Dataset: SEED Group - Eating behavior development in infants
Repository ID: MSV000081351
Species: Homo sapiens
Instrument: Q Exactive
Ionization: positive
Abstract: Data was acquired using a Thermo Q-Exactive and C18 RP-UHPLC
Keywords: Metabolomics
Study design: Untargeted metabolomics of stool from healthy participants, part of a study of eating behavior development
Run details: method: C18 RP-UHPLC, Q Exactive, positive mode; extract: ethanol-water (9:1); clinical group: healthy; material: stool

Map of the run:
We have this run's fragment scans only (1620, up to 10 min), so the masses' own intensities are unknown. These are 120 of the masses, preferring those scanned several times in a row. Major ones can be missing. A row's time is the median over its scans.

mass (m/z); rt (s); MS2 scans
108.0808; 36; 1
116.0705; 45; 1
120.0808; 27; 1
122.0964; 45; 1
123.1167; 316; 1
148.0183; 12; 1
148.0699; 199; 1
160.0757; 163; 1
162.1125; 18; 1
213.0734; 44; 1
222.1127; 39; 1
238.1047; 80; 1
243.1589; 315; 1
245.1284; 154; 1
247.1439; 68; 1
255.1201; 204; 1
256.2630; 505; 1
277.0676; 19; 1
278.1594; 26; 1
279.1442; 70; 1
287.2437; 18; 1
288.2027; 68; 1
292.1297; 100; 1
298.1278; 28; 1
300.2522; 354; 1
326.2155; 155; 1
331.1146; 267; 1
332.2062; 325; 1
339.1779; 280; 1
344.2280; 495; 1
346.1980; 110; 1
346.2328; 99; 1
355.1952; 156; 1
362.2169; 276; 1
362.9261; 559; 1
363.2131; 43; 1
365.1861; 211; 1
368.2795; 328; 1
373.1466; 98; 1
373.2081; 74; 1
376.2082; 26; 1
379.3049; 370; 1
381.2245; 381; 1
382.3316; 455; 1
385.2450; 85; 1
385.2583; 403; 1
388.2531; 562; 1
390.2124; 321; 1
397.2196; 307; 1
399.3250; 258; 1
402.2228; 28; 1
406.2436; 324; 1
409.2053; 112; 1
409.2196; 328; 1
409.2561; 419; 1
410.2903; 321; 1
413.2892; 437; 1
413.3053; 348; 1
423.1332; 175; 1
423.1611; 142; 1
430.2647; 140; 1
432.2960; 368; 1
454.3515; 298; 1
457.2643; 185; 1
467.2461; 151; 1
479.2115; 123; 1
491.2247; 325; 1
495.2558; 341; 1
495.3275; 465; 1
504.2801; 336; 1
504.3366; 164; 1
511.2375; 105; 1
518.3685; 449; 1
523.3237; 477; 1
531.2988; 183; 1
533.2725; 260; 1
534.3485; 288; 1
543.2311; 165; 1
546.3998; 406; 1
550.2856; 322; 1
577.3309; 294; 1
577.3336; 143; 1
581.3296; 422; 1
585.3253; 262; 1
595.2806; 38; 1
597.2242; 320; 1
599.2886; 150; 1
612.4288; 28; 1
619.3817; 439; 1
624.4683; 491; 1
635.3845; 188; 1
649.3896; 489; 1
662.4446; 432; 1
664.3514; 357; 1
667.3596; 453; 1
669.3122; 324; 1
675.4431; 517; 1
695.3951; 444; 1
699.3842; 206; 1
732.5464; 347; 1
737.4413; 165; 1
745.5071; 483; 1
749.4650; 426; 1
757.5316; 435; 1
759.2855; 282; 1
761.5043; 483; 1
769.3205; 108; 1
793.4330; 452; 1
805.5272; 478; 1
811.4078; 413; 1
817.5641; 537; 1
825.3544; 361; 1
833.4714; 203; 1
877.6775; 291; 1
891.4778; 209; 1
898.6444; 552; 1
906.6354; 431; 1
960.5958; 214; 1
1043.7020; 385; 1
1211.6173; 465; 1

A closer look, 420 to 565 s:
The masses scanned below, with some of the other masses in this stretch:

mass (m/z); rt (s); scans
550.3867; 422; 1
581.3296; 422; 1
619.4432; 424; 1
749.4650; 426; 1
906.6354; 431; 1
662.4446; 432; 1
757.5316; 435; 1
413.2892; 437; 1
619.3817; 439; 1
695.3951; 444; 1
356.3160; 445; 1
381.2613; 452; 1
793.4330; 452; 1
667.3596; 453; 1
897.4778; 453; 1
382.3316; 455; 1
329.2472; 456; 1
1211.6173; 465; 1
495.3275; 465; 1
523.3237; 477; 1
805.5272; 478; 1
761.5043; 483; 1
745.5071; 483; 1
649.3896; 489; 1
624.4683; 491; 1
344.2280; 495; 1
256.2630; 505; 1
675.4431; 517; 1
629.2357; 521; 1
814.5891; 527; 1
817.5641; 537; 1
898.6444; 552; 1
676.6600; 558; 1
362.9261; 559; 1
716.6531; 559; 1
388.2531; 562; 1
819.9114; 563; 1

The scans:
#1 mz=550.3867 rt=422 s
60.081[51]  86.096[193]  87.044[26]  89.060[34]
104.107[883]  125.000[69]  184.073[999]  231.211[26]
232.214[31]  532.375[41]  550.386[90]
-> LPC 20:1, C28H56NO7P, [M+H]+; lysophosphatidylcholine by its class-specific fragments.
Annotated peaks:
  m/z 550.386 C28H57NO7P+ (precursor)
  m/z 532.375 C28H55NO6P+ loss of H2O
  m/z 184.073 C5H15NO4P+
  m/z 125.000 C2H6O4P+
  m/z 104.107 C5H14NO+
  m/z 86.096 C5H12N+
  m/z 60.081 C3H10N+

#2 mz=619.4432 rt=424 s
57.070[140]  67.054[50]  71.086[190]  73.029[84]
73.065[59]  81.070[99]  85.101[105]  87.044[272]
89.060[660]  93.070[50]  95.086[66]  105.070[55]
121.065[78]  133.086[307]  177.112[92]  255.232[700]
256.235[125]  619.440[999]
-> Small ions: 121.065 C8H9O+, 105.070 C8H9+, 95.086 C7H11+, 93.070 C7H9+, 89.060 C4H9O2+, 87.044 C4H7O2+, 85.101 C6H13+, 81.070 C6H9+, 73.065 C4H9O+, 73.029 C3H5O2+, 71.086 C5H11+, 67.054 C5H7+, 57.070 C4H9+. Formula candidates: C33H63O10+, score 0.27. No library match.

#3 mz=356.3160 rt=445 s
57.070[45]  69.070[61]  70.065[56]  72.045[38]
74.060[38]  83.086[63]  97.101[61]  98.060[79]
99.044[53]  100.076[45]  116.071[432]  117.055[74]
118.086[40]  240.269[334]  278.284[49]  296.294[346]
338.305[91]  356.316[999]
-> Tentative composition C21H42NO3+. Estimated probability 0.81.
Annotated peaks:
  m/z 356.316 C21H42NO3+ (precursor)
  m/z 338.305 C21H40NO2+ loss of H2O
  m/z 296.294 C19H38NO+ loss of C2H4O2
  m/z 278.284 C19H36N+ loss of C2H6O3
  m/z 240.269 C16H34N+ loss of C5H8O3
  m/z 118.086 C5H12NO2+
  m/z 117.055 C5H9O3+
  m/z 116.071 C5H10NO2+
  m/z 100.076 C5H10NO+
  m/z 99.044 C5H7O2+
  m/z 98.060 C5H8NO+
  m/z 97.101 C7H13+
  m/z 83.086 C6H11+
  m/z 74.060 C3H8NO+
  m/z 72.045 C3H6NO+
  m/z 70.065 C4H8N+
  m/z 69.070 C5H9+
  m/z 57.070 C4H9+

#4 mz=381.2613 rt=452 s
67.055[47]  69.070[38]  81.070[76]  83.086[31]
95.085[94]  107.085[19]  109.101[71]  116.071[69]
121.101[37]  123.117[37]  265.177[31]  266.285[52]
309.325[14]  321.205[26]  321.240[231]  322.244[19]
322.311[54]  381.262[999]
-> C20H38NaO5+; most likely C20H38O5 as [M+Na]+. No structure assigned. Estimated probability 0.93. Likely class: Fatty Acyls.
Annotated peaks:
  m/z 381.262 C20H38NaO5+ (precursor)
  m/z 321.240 C18H34NaO3+ loss of C2H4O2
  m/z 321.205 C17H30NaO4+ loss of C3H8O
  m/z 265.177 C14H26NaO3+ loss of C6H12O2
  m/z 123.117 C9H15+
  m/z 121.101 C9H13+
  m/z 109.101 C8H13+
  m/z 107.085 C8H11+
  m/z 95.085 C7H11+
  m/z 83.086 C6H11+
  m/z 81.070 C6H9+
  m/z 69.070 C5H9+
  m/z 67.055 C5H7+

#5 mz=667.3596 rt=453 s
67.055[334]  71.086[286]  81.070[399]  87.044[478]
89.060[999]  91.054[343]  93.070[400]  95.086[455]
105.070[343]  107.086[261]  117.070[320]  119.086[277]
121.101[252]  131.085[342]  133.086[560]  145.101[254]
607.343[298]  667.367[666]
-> Small ions: 145.101 C11H13+, 131.085 C10H11+, 121.101 C9H13+, 119.086 C9H11+, 117.070 C9H9+, 107.086 C8H11+, 105.070 C8H9+, 95.086 C7H11+, 93.070 C7H9+, 91.054 C7H7+, 89.060 C4H9O2+, 87.044 C4H7O2+, 81.070 C6H9+, 71.086 C5H11+, 67.055 C5H7+. Formula: undetermined. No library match.

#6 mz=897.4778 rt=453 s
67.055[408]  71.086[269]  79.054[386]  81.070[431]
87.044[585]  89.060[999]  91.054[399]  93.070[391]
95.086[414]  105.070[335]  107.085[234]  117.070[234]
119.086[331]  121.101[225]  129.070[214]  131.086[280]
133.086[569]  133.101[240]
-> Small ions: 131.086 C10H11+, 129.070 C10H9+, 121.101 C9H13+, 119.086 C9H11+, 117.070 C9H9+, 107.085 C8H11+, 105.070 C8H9+, 95.086 C7H11+, 93.070 C7H9+, 91.054 C7H7+, 89.060 C4H9O2+, 87.044 C4H7O2+, 81.070 C6H9+, 79.054 C6H7+, 71.086 C5H11+, 67.055 C5H7+. Formula: undetermined. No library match.

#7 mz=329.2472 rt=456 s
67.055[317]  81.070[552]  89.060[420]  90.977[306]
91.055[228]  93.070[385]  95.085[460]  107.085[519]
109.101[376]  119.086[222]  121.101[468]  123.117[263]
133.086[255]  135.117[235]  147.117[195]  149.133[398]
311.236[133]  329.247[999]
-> Neutral losses: H2O to 311.236. Small ions: 149.133 C11H17+, 147.117 C11H15+, 135.117 C10H15+, 123.117 C9H15+, 121.101 C9H13+, 119.086 C9H11+, 109.101 C8H13+, 107.085 C8H11+, 95.085 C7H11+, 93.070 C7H9+, 91.055 C7H7+, 89.060 C4H9O2+, 81.070 C6H9+, 67.055 C5H7+. Formula: undetermined. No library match.

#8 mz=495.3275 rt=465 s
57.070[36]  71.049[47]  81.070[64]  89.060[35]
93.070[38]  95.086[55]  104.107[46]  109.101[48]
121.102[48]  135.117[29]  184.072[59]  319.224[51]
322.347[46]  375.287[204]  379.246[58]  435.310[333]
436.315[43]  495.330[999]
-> C26H48NaO7+; most likely C26H48O7 as [M+Na]+. No structure assigned. Estimated probability 0.98.
Annotated peaks:
  m/z 495.330 C26H48NaO7+ (precursor)
  m/z 379.246 C20H36NaO5+ loss of C6H12O2
  m/z 375.287 C22H40NaO3+ loss of C4H8O4
  m/z 319.224 C18H32NaO3+ loss of C8H16O4
  m/z 135.117 C10H15+
  m/z 121.102 C9H13+
  m/z 109.101 C8H13+
  m/z 95.086 C7H11+
  m/z 93.070 C7H9+
  m/z 81.070 C6H9+
  m/z 71.049 C4H7O+
  m/z 57.070 C4H9+

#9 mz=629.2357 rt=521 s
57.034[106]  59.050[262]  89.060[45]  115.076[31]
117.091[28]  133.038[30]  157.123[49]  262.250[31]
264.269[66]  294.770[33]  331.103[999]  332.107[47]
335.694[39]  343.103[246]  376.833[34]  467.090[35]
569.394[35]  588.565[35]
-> Small ions: 59.050 C3H7O+, 57.034 C3H5O+. Formula: undetermined. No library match.

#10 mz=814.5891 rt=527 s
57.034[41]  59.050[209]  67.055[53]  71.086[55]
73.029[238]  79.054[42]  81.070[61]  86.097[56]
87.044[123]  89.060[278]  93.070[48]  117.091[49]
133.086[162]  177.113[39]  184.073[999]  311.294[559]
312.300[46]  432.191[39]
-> Small ions: 89.060 C4H9O2+, 87.044 C4H7O2+, 86.097 C5H12N+, 81.070 C6H9+, 73.029 C3H5O2+, 71.086 C5H11+, 67.055 C5H7+, 59.050 C3H7O+. Formula: undetermined. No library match.

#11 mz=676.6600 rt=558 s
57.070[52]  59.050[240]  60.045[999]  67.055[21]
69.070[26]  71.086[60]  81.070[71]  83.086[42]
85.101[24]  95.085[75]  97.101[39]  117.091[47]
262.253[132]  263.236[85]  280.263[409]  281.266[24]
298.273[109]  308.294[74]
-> Ion formula C44H86NO3+; adduct and structure open. Estimated probability 0.90.
Annotated peaks:
  m/z 308.294 C20H38NO+
  m/z 298.273 C18H36NO2+
  m/z 280.263 C18H34NO+
  m/z 263.236 C18H31O+
  m/z 262.253 C18H32N+
  m/z 117.091 C6H13O2+
  m/z 95.085 C7H11+
  m/z 83.086 C6H11+
  m/z 81.070 C6H9+
  m/z 71.086 C5H11+
  m/z 60.045 C2H6NO+
  m/z 59.050 C3H7O+
  m/z 57.070 C4H9+

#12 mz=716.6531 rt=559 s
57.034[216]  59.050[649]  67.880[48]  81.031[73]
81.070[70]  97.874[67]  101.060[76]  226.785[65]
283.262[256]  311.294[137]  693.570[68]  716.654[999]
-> Formula candidates: C46H86NO4+, score 0.63. Under C46H86NO4+: fragment formulas: 311.294 C20H39O2+, 283.262 C18H35O2+, 101.060 C5H9O2+, 81.070 C6H9+, 59.050 C3H7O+, 57.034 C3H5O+. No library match.

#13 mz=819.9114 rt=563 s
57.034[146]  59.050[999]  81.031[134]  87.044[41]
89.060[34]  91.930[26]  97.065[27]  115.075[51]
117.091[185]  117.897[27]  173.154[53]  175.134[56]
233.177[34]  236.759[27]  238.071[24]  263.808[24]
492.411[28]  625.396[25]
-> Small ions: 173.154 C10H21O2+, 117.091 C6H13O2+, 115.075 C6H11O2+, 59.050 C3H7O+, 57.034 C3H5O+. Formula: undetermined. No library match.

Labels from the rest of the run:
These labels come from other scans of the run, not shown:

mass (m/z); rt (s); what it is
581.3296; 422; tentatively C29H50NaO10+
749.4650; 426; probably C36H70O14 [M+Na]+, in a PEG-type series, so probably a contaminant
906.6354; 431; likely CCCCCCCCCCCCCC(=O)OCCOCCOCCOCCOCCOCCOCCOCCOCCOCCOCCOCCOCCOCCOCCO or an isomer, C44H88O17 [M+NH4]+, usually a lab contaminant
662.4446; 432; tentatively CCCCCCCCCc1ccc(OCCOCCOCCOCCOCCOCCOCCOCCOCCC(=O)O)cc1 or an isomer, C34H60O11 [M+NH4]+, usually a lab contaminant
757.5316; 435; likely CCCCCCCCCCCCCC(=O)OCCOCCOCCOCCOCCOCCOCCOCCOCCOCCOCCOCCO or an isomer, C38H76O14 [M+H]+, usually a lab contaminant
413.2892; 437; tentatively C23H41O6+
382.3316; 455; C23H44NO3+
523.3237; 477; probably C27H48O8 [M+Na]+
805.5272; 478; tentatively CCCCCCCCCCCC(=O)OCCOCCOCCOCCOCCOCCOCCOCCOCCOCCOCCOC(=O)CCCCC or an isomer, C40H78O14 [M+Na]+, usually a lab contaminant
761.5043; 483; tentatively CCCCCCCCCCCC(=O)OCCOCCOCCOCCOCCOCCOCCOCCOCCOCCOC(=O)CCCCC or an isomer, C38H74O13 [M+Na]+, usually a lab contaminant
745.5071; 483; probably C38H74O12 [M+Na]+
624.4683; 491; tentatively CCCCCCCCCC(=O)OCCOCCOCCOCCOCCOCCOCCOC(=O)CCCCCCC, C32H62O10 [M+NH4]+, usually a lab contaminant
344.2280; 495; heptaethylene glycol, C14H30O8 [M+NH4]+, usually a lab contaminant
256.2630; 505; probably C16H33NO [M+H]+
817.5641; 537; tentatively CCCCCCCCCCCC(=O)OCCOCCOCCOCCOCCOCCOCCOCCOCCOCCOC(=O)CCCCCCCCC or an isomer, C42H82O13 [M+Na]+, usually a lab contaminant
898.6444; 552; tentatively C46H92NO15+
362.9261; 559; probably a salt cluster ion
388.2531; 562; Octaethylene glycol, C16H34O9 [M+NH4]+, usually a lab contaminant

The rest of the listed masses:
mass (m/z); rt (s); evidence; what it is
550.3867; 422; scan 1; LPC 20:1, C28H56NO7P [M+H]+
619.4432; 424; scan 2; unknown
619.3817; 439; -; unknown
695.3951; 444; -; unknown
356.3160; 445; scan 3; tentatively C21H42NO3+
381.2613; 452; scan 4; probably C20H38O5 [M+Na]+
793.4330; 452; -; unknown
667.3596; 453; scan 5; unknown
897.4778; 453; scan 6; unknown
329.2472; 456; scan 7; unknown
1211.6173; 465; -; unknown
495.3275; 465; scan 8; probably C26H48O7 [M+Na]+
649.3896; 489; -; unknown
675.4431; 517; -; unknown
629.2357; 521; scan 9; unknown
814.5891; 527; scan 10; unknown
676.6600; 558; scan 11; C44H86NO3+
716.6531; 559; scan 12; unknown
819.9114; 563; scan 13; unknown